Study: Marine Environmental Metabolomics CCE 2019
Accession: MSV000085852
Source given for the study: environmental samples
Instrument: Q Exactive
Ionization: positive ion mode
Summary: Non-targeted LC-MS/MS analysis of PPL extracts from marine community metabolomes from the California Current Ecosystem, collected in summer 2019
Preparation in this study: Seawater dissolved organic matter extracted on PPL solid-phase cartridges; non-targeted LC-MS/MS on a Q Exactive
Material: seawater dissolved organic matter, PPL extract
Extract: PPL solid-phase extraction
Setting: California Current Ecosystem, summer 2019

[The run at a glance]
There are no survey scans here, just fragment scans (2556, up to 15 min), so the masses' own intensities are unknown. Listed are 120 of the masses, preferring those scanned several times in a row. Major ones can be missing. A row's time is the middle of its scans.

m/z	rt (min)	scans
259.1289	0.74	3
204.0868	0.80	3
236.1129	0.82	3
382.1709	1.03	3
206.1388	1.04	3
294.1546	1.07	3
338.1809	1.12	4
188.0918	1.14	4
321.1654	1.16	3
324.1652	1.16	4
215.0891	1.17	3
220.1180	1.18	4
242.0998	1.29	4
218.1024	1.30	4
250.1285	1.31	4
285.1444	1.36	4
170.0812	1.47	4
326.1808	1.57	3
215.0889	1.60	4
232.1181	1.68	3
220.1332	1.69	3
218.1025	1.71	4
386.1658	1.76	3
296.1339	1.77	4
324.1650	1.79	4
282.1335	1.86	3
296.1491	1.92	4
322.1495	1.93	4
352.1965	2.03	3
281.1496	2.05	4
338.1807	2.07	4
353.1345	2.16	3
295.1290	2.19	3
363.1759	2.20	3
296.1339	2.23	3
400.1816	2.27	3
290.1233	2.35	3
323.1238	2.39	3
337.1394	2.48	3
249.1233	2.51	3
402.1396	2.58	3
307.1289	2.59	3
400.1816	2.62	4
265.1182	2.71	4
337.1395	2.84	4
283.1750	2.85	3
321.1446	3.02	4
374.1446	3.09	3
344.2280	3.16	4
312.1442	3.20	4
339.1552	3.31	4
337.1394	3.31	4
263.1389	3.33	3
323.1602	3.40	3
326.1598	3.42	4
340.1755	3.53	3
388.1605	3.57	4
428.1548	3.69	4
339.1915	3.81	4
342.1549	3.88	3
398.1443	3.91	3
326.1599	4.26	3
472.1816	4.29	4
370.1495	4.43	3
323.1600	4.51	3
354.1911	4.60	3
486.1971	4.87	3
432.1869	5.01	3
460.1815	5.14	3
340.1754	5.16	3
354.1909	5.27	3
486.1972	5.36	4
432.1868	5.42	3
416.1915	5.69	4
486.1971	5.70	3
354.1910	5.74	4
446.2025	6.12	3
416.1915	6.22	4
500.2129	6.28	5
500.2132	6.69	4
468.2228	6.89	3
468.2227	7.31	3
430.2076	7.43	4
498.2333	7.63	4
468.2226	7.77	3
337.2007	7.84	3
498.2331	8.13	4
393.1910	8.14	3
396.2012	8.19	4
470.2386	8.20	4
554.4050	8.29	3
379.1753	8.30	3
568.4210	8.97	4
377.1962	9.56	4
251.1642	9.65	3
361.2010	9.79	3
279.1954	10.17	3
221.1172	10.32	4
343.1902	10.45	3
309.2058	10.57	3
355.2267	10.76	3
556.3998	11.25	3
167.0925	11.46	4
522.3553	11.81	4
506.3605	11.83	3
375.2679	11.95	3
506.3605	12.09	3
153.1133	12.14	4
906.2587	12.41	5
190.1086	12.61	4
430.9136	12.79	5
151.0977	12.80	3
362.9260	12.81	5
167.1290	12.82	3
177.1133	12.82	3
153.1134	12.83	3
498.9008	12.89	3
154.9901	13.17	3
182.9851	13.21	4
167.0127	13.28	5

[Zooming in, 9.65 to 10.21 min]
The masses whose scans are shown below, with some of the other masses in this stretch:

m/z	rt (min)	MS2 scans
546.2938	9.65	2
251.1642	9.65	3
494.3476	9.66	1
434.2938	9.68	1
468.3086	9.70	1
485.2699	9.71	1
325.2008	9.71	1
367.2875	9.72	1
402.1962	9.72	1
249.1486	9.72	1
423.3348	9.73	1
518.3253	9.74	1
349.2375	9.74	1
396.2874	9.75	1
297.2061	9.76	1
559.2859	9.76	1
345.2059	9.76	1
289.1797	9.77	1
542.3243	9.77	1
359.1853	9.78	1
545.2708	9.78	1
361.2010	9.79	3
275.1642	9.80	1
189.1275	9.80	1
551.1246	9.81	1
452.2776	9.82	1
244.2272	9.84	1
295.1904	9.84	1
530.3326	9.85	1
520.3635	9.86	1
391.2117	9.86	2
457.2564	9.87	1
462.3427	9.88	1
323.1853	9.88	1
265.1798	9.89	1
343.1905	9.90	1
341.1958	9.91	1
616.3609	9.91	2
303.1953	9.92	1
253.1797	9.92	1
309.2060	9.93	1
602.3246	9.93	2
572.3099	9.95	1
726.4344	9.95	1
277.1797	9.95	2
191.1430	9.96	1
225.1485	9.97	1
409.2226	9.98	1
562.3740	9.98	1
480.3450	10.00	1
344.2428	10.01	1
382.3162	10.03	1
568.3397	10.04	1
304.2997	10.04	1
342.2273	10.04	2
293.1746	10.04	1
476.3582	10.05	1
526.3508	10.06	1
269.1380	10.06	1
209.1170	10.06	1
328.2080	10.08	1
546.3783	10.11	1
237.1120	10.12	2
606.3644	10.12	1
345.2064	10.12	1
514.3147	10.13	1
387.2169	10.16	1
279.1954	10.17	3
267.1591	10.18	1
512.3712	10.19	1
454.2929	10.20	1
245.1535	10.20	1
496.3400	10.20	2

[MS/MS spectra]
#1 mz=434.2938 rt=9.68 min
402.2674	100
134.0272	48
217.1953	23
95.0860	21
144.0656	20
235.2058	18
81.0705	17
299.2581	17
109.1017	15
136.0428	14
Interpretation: C22H44NO5S+; most likely C22H43NO5S as [M+H]+. No structure assigned. Class: Carboxylic acids and derivatives.
Peaks:
  m/z 402.2674 C21H40NO4S+ loss of CH4O
  m/z 299.2581 C18H35O3+ loss of C4H9NO2S
  m/z 235.2058 C16H27O+
  m/z 217.1953 C16H25+
  m/z 144.0656 C6H10NO3+
  m/z 136.0428 C4H10NO2S+
  m/z 134.0272 C4H8NO2S+
  m/z 109.1017 C8H13+
  m/z 95.0860 C7H11+
  m/z 81.0705 C6H9+

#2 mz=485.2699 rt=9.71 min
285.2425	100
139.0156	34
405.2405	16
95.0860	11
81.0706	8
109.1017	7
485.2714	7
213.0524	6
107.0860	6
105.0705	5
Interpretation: Small ions: 109.1017 C8H13+, 107.0860 C8H11+, 105.0705 C8H9+, 95.0860 C7H11+, 81.0706 C6H9+. No formula scored well. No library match.

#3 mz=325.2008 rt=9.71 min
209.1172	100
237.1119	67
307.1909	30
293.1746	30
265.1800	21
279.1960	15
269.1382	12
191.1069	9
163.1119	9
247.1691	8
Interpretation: C18H29O5+; most likely C18H28O5 as [M+H]+. No structure assigned.
Peaks:
  m/z 307.1909 C18H27O4+ loss of H2O
  m/z 293.1746 C17H25O4+ loss of CH4O
  m/z 279.1960 C17H27O3+ loss of CH2O2
  m/z 269.1382 C14H21O5+ loss of C4H8
  m/z 265.1800 C16H25O3+ loss of C2H4O2
  m/z 247.1691 C16H23O2+ loss of C2H6O3
  m/z 237.1119 C13H17O4+ loss of C5H12O
  m/z 209.1172 C12H17O3+ loss of C6H12O2
  m/z 191.1069 C12H15O2+ loss of C6H14O3
  m/z 163.1119 C11H15O+ loss of C7H14O4

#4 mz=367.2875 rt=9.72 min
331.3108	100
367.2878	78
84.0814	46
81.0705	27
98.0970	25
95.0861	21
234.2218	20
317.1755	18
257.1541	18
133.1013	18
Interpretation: Losses from the precursor: HCl to 331.3108. Small ions: 133.1013 C10H13+, 98.0970 C6H12N+, 95.0861 C7H11+, 84.0814 C5H10N+, 81.0705 C6H9+. Possible markers: 84.0814 (lysine or pipecolate immonium). No formula scored well. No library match.

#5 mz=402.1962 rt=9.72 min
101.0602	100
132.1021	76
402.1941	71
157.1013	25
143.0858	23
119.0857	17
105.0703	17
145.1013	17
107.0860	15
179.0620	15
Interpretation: Candidate ion formulas, none certain: C15H32NO11+, score 0.51. Assuming C15H32NO11+: assigned ions: 157.1013 C12H13+, 143.0858 C11H11+, 119.0857 C9H11+, 107.0860 C8H11+, 105.0703 C8H9+, 101.0602 C5H9O2+. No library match.

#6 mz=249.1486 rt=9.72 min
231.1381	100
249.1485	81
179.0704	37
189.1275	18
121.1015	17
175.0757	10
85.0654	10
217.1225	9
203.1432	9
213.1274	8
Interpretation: C15H21O3+; most likely C15H20O3 as [M+H]+. No structure assigned.
Peaks:
  m/z 249.1485 C15H21O3+ (precursor)
  m/z 231.1381 C15H19O2+ loss of H2O
  m/z 217.1225 C14H17O2+ loss of CH4O
  m/z 213.1274 C15H17O+ loss of 2 H2O
  m/z 203.1432 C14H19O+ loss of CH2O2
  m/z 189.1275 C13H17O+ loss of C2H4O2
  m/z 179.0704 C10H11O3+ loss of C5H10
  m/z 175.0757 C11H11O2+ loss of C4H10O
  m/z 121.1015 C9H13+ loss of C6H8O3
  m/z 85.0654 C5H9O+ loss of C10H12O2

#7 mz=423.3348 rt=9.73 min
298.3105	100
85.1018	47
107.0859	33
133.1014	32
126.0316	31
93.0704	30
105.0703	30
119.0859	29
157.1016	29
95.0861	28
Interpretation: Small ions: 157.1016 C12H13+, 133.1014 C10H13+, 119.0859 C9H11+, 107.0859 C8H11+, 105.0703 C8H9+, 95.0861 C7H11+, 93.0704 C7H9+, 85.1018 C6H13+. No formula scored well. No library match.

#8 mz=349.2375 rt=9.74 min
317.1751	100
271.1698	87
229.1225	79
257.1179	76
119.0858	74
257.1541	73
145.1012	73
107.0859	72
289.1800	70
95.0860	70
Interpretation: C21H33O4+; most likely C21H32O4 as [M+H]+. No structure assigned.
Peaks:
  m/z 289.1800 C18H25O3+ loss of C3H8O
  m/z 271.1698 C18H23O2+
  m/z 119.0858 C9H11+
  m/z 107.0859 C8H11+
  m/z 95.0860 C7H11+

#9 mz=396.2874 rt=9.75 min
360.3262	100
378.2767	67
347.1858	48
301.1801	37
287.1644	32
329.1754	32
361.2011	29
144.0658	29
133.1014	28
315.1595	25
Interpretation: Small ions: 144.0658 C6H10NO3+, 133.1014 C10H13+. No formula scored well. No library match.

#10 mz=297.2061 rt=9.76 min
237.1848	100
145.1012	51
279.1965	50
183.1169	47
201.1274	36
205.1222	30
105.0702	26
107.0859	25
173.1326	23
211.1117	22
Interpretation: Tentative composition C17H29O4+.
Peaks:
  m/z 279.1965 C17H27O3+ loss of H2O
  m/z 237.1848 C15H25O2+ loss of C2H4O2
  m/z 201.1274 C14H17O+
  m/z 183.1169 C14H15+
  m/z 107.0859 C8H11+ loss of C9H18O4
  m/z 105.0702 C8H9+ loss of C9H20O4

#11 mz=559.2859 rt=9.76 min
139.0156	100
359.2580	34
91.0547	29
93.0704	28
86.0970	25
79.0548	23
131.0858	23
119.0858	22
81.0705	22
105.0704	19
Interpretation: Small ions: 131.0858 C10H11+, 119.0858 C9H11+, 105.0704 C8H9+, 93.0704 C7H9+, 91.0547 C7H7+, 86.0970 C5H12N+, 81.0705 C6H9+, 79.0548 C6H7+. Possible markers: 91.0547 (benzyl or tropylium), 86.0970 (leucine or isoleucine immonium). No formula scored well. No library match.

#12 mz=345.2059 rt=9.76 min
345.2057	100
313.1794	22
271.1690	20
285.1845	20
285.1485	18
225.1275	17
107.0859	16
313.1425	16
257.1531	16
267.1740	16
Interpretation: Composition C21H29O4+; not identified further.
Peaks:
  m/z 345.2057 C21H29O4+ (precursor)
  m/z 285.1485 C18H21O3+ loss of C3H8O
  m/z 225.1275 C16H17O+ loss of C5H12O3
  m/z 107.0859 C8H11+

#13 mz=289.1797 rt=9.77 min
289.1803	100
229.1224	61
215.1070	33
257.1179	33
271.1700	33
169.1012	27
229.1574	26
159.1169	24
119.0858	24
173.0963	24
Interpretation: Composition C18H25O3+; not identified further.
Peaks:
  m/z 289.1803 C18H25O3+ (precursor)
  m/z 271.1700 C18H23O2+ loss of H2O
  m/z 229.1224 C15H17O2+ loss of C3H8O
  m/z 215.1070 C14H15O2+ loss of C4H10O
  m/z 173.0963 C12H13O+ loss of C6H12O2
  m/z 169.1012 C13H13+ loss of C5H12O3
  m/z 159.1169 C12H15+ loss of C6H10O3
  m/z 119.0858 C9H11+ loss of C9H14O3

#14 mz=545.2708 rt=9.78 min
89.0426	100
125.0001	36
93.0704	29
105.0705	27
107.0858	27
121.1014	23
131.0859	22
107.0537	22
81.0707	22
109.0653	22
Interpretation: Small ions: 131.0859 C10H11+, 121.1014 C9H13+, 109.0653 C7H9O+, 107.0858 C8H11+, 105.0705 C8H9+, 93.0704 C7H9+. No formula scored well. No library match.

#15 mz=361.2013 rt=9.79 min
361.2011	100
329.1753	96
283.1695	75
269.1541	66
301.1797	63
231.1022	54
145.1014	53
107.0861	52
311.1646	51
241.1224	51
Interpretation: Composition C21H29O5+; not identified further.
Peaks:
  m/z 361.2011 C21H29O5+ (precursor)
  m/z 329.1753 C20H25O4+ loss of CH4O
  m/z 311.1646 C20H23O3+
  m/z 301.1797 C19H25O3+ loss of C2H4O2
  m/z 283.1695 C19H23O2+ loss of C2H6O3
  m/z 269.1541 C18H21O2+ loss of C3H8O3
  m/z 241.1224 C16H17O2+ loss of C5H12O3
  m/z 231.1022 C14H15O3+ loss of C7H14O2
  m/z 107.0861 C8H11+

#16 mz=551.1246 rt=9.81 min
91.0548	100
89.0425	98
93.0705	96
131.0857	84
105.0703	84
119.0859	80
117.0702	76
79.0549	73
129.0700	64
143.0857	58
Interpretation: Small ions: 143.0857 C11H11+, 131.0857 C10H11+, 129.0700 C10H9+, 119.0859 C9H11+, 117.0702 C9H9+, 105.0703 C8H9+, 93.0705 C7H9+, 91.0548 C7H7+, 79.0549 C6H7+. Possible markers: 91.0548 (benzyl or tropylium). No formula scored well. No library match.

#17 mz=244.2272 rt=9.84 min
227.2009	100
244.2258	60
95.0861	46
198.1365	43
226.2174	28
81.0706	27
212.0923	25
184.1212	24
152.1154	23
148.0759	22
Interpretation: [M+H]+ of C14H29NO2; probably N-lauroylethanolamine, CCCCCCCCCCCC(=O)NCCO or a near isomer.
Chance of each structure for C14H29NO2 [M+H]+:
  N-lauroylethanolamine, CCCCCCCCCCCC(=O)NCCO (0.43)
  not listed (0.57)
Peaks:
  m/z 244.2258 C14H30NO2+ (precursor)
  m/z 227.2009 C14H27O2+ loss of NH3
  m/z 226.2174 C14H28NO+ loss of H2O
  m/z 95.0861 C7H11+
  m/z 81.0706 C6H9+

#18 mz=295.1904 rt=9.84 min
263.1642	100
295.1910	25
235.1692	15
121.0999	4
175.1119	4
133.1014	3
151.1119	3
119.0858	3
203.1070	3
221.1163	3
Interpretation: Composition C17H27O4+; not identified further.
Peaks:
  m/z 295.1910 C17H27O4+ (precursor)
  m/z 263.1642 C16H23O3+ loss of CH4O
  m/z 235.1692 C15H23O2+ loss of C2H4O2

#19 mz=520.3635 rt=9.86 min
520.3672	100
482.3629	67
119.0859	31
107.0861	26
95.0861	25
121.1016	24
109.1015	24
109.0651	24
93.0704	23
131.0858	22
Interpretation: Composition C30H50NO6+; not identified further.
Peaks:
  m/z 520.3672 C30H50NO6+ (precursor)
  m/z 131.0858 C10H11+
  m/z 121.1016 C9H13+
  m/z 119.0859 C9H11+
  m/z 109.1015 C8H13+
  m/z 109.0651 C7H9O+
  m/z 107.0861 C8H11+
  m/z 95.0861 C7H11+
  m/z 93.0704 C7H9+

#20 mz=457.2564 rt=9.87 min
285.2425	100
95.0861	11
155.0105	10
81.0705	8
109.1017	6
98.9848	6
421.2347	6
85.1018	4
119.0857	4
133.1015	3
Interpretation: Probably LPG 14:0, C20H41O9P, as [M+H]+.
Peaks:
  m/z 285.2425 C17H33O3+ loss of C3H9O6P
  m/z 155.0105 C3H8O5P+
  m/z 109.1017 C8H13+
  m/z 98.9848 H4O4P+
  m/z 95.0861 C7H11+
  m/z 85.1018 C6H13+
  m/z 81.0705 C6H9+

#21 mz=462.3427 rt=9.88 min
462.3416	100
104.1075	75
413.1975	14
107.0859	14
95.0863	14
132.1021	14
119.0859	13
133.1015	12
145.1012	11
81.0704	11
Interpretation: [M+H]+ of C24H47NO7; probably LDGCC 14:0, CCCCCCCCCCCCCC(=O)OCC(O)COC(OCC[N+](C)(C)C)C(=O)[O-] or a near isomer. A better scan would help confirm this.
Chance of each structure for C24H47NO7 [M+H]+:
  LDGCC 14:0, CCCCCCCCCCCCCC(=O)OCC(O)COC(OCC[N+](C)(C)C)C(=O)[O-] (0.27)
  not listed (0.73)
Peaks:
  m/z 462.3416 C24H48NO7+ (precursor)
  m/z 133.1015 C10H13+
  m/z 132.1021 C6H14NO2+
  m/z 119.0859 C9H11+
  m/z 107.0859 C8H11+
  m/z 104.1075 C5H14NO+
  m/z 95.0863 C7H11+
  m/z 81.0704 C6H9+

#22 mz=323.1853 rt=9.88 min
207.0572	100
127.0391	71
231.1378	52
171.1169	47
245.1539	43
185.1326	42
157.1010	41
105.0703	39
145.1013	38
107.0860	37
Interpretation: Tentative composition C18H27O5+.
Peaks:
  m/z 245.1539 C16H21O2+ loss of C2H6O3
  m/z 231.1378 C15H19O2+ loss of C3H8O3
  m/z 185.1326 C14H17+ loss of C4H10O5
  m/z 171.1169 C13H15+ loss of C5H12O5
  m/z 157.1010 C12H13+ loss of C6H14O5
  m/z 127.0391 C6H7O3+ loss of C12H20O2
  m/z 107.0860 C8H11+
  m/z 105.0703 C8H9+

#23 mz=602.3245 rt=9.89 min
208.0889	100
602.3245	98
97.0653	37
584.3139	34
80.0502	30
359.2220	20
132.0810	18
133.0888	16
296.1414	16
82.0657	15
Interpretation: Candidate ion formulas, none certain: C33H49NO7P+, score 0.83. If right, neutral C33H48NO7P, [M+H]+. Assuming C33H49NO7P+: fragments: 584.3139 C33H47NO6P+, 359.2220 C22H31O4+, 296.1414 C15H23NO3P+, 132.0810 C9H10N+, 97.0653 C6H9O+, 82.0657 C5H8N+, 80.0502 C5H6N+. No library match.

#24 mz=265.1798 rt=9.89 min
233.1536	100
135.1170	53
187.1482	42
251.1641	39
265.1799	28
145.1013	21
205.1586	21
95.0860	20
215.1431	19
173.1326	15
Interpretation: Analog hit: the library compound | COC(=O)C1=CC(O)C23OOC1CC2(C)CCC3C(C)C | [M+H-2H2O]+ | delta +4.0313 | +H4. That gives C16H25O3+. Suggests four more hydrogens. The link is tentative.
Peaks:
  m/z 265.1799 C16H25O3+ (precursor)
  m/z 251.1641 C15H23O3+ loss of CH2
  m/z 233.1536 C15H21O2+ loss of CH4O
  m/z 215.1431 C15H19O+
  m/z 205.1586 C14H21O+ loss of C2H4O2
  m/z 187.1482 C14H19+ loss of C2H6O3
  m/z 173.1326 C13H17+ loss of C3H8O3
  m/z 135.1170 C10H15+ loss of C6H10O3
  m/z 95.0860 C7H11+ loss of C9H14O3

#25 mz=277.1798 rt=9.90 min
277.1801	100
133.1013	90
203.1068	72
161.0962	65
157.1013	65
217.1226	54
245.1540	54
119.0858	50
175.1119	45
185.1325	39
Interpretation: Composition C17H25O3+; not identified further.
Peaks:
  m/z 277.1801 C17H25O3+ (precursor)
  m/z 245.1540 C16H21O2+ loss of CH4O
  m/z 217.1226 C14H17O2+ loss of C3H8O
  m/z 203.1068 C13H15O2+ loss of C4H10O
  m/z 185.1325 C14H17+ loss of C3H8O3
  m/z 175.1119 C12H15O+ loss of C5H10O2
  m/z 161.0962 C11H13O+ loss of C6H12O2
  m/z 157.1013 C12H13+ loss of C5H12O3
  m/z 133.1013 C10H13+ loss of C7H12O3
  m/z 119.0858 C9H11+ loss of C8H14O3

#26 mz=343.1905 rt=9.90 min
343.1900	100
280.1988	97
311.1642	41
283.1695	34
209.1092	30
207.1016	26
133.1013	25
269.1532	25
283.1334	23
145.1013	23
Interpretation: Composition C21H27O4+; not identified further.
Peaks:
  m/z 343.1900 C21H27O4+ (precursor)
  m/z 311.1642 C20H23O3+ loss of CH4O
  m/z 283.1695 C19H23O2+ loss of C2H4O2
  m/z 283.1334 C18H19O3+ loss of C3H8O
  m/z 207.1016 C12H15O3+ loss of C9H12O
  m/z 133.1013 C10H13+

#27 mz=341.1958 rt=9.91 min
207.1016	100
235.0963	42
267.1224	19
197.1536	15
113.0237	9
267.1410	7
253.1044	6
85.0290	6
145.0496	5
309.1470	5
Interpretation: C18H29O6+; most likely C18H28O6 as [M+H]+. No structure assigned.
Peaks:
  m/z 207.1016 C12H15O3+ loss of C6H14O3
  m/z 197.1536 C12H21O2+ loss of C6H8O4
  m/z 145.0496 C6H9O4+ loss of C12H20O2
  m/z 113.0237 C5H5O3+
  m/z 85.0290 C4H5O2+

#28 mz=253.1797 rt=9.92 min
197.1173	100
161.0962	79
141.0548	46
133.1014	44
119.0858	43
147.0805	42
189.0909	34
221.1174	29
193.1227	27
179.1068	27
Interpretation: C15H25O3+; most likely C15H24O3 as [M+H]+. No structure assigned.
Peaks:
  m/z 197.1173 C11H17O3+ loss of C4H8
  m/z 193.1227 C12H17O2+ loss of C3H8O
  m/z 179.1068 C11H15O2+ loss of C4H10O
  m/z 141.0548 C7H9O3+ loss of C8H16
  m/z 133.1014 C10H13+ loss of C5H12O3
  m/z 119.0858 C9H11+ loss of C6H14O3

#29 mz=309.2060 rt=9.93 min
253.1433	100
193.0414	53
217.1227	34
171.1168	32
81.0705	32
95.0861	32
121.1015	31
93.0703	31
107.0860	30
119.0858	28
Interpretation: Composition C18H29O4+; not identified further.
Peaks:
  m/z 253.1433 C14H21O4+ loss of C4H8
  m/z 121.1015 C9H13+ loss of C9H16O4
  m/z 119.0858 C9H11+ loss of C9H18O4
  m/z 107.0860 C8H11+
  m/z 95.0861 C7H11+
  m/z 93.0703 C7H9+
  m/z 81.0705 C6H9+

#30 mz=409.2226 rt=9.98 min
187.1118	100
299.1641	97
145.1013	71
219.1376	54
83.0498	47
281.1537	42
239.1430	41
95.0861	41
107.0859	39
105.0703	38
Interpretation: C22H33O7+; most likely C22H32O7 as [M+H]+. No structure assigned.
Peaks:
  m/z 299.1641 C19H23O3+
  m/z 281.1537 C19H21O2+
  m/z 219.1376 C14H19O2+ loss of C8H14O5
  m/z 187.1118 C13H15O+
  m/z 107.0859 C8H11+
  m/z 105.0703 C8H9+
  m/z 95.0861 C7H11+
  m/z 83.0498 C5H7O+

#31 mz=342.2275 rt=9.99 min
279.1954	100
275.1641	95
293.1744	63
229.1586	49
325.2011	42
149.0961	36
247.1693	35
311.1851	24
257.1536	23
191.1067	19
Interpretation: C18H32NO5+; most likely C18H28O5 as [M+NH4]+. No structure assigned.
Peaks:
  m/z 325.2011 C18H29O5+ loss of NH3
  m/z 279.1954 C17H27O3+ loss of CH5NO2
  m/z 275.1641 C17H23O3+
  m/z 257.1536 C17H21O2+
  m/z 247.1693 C16H23O2+
  m/z 229.1586 C16H21O+
  m/z 149.0961 C10H13O+ loss of C8H19NO4

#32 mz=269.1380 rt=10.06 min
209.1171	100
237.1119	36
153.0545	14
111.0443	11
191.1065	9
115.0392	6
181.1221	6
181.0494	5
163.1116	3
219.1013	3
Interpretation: C14H21O5+; most likely C14H20O5 as [M+H]+. No structure assigned.
Chance of each structure for C14H20O5 [M+H]+:
  methyl 5-(4,4-dimethyl-2,6-dioxocyclohexyl)-5-oxopentanoate, COC(=O)CCCC(=O)C1C(=O)CC(C)(C)CC1=O (0.18)
  COC(=O)CC1CCOC(=O)C12CC(C)(C)CC2=O (0.12)
  COC(=O)CCC(O)=C1C(=O)CC(C)(C)C(C)C1=O (in silico) (0.04)
  not listed (0.66)
Peaks:
  m/z 237.1119 C13H17O4+ loss of CH4O
  m/z 209.1171 C12H17O3+ loss of C2H4O2
  m/z 191.1065 C12H15O2+ loss of C2H6O3
  m/z 181.1221 C11H17O2+ loss of C3H4O3
  m/z 181.0494 C9H9O4+ loss of C5H12O
  m/z 153.0545 C8H9O3+ loss of C6H12O2
  m/z 115.0392 C5H7O3+ loss of C9H14O2
  m/z 111.0443 C6H7O2+ loss of C8H14O3

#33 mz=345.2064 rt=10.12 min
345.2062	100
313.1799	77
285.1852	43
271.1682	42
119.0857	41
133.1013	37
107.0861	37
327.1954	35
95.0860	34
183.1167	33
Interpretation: Composition C21H29O4+; not identified further.
Peaks:
  m/z 345.2062 C21H29O4+ (precursor)
  m/z 327.1954 C21H27O3+ loss of H2O
  m/z 313.1799 C20H25O3+ loss of CH4O
  m/z 285.1852 C19H25O2+ loss of C2H4O2
  m/z 183.1167 C14H15+ loss of C7H14O4
  m/z 133.1013 C10H13+
  m/z 119.0857 C9H11+
  m/z 107.0861 C8H11+
  m/z 95.0860 C7H11+

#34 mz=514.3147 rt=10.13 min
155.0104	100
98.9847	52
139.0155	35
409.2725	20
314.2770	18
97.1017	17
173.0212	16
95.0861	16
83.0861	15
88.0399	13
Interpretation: C23H49NO9P+; most likely C23H48NO9P as [M+H]+. No structure assigned. Class: Glycerophospholipids.
Peaks:
  m/z 409.2725 C20H42O6P+ loss of C3H7NO3
  m/z 173.0212 C3H10O6P+
  m/z 155.0104 C3H8O5P+
  m/z 139.0155 C3H8O4P+
  m/z 98.9847 H4O4P+
  m/z 97.1017 C7H13+
  m/z 95.0861 C7H11+
  m/z 88.0399 C3H6NO2+
  m/z 83.0861 C6H11+

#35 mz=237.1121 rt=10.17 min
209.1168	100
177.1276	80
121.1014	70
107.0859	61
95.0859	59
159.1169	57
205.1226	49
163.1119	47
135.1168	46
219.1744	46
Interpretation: Composition C13H17O4+; not identified further.
Peaks:
  m/z 209.1168 C12H17O3+ loss of CO
  m/z 163.1119 C11H15O+ loss of C2H2O3
  m/z 159.1169 C12H15+ loss of CH2O4
  m/z 135.1168 C10H15+ loss of C3H2O4
  m/z 121.1014 C9H13+ loss of C4H4O4
  m/z 107.0859 C8H11+ loss of C5H6O4
  m/z 95.0859 C7H11+ loss of C6H6O4

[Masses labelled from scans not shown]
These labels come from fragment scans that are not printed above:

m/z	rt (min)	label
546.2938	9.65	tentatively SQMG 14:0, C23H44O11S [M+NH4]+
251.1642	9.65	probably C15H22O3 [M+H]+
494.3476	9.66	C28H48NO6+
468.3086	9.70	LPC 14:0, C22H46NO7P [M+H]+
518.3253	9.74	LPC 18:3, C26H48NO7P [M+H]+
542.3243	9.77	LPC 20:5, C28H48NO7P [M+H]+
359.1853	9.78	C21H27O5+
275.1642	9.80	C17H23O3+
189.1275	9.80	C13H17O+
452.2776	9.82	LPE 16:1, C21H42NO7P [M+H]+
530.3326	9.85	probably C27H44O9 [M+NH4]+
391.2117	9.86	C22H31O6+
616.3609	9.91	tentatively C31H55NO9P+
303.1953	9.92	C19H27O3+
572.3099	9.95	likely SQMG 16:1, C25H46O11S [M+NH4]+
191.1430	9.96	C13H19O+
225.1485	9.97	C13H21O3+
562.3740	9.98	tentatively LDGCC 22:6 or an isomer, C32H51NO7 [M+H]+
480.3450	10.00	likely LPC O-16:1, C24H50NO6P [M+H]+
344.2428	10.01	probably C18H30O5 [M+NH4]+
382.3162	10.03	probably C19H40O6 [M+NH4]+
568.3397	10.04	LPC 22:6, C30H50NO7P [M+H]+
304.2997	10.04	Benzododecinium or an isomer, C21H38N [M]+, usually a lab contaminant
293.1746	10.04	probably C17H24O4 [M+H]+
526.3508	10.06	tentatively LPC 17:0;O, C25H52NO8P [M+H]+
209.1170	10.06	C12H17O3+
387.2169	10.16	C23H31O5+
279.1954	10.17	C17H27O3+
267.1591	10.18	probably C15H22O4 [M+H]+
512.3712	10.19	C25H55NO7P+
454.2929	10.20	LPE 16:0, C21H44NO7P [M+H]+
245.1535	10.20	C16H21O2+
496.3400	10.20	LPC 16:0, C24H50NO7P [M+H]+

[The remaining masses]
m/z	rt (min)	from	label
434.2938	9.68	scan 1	probably C22H43NO5S [M+H]+
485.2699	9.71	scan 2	unassigned
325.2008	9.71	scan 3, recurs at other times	probably C18H28O5 [M+H]+ (perhaps background, or a peak's tail)
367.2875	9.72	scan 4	unassigned
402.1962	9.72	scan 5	unassigned
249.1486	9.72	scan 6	probably C15H20O3 [M+H]+
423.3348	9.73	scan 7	unassigned
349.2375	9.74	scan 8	probably C21H32O4 [M+H]+
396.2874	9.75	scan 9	unassigned
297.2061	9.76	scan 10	tentatively C17H29O4+
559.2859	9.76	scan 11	unassigned
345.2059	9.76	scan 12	C21H29O4+
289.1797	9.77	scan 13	C18H25O3+
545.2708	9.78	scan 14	unassigned
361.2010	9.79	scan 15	C21H29O5+
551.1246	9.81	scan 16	unassigned
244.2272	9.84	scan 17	likely N-lauroylethanolamine or an isomer, C14H29NO2 [M+H]+
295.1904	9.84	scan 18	C17H27O4+
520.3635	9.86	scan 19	C30H50NO6+
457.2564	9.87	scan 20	likely LPG 14:0, C20H41O9P [M+H]+
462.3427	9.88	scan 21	likely LDGCC 14:0 or an isomer, C24H47NO7 [M+H]+
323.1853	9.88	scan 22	tentatively C18H27O5+
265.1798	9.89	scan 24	C16H25O3+
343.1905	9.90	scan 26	C21H27O4+
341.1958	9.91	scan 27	probably C18H28O6 [M+H]+
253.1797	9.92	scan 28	probably C15H24O3 [M+H]+
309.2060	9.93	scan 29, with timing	probably [M+H-H2O]+ of the molecule that gives 344.2428 (C18H30O5)
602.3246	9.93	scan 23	unassigned
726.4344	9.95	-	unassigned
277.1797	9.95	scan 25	C17H25O3+
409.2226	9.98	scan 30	probably C22H32O7 [M+H]+
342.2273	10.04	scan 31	probably C18H28O5 [M+NH4]+
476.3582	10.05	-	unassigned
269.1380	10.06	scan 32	probably C14H20O5 [M+H]+
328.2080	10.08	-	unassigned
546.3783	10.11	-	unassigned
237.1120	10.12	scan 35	C13H17O4+
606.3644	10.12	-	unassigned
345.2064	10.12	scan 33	C21H29O4+
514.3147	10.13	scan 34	probably C23H48NO9P [M+H]+

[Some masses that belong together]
- At 10.01 min, 2 masses probably come from one molecule, C18H30O5: 344.2428 [M+NH4]+ and 309.2060 [M+H-H2O]+.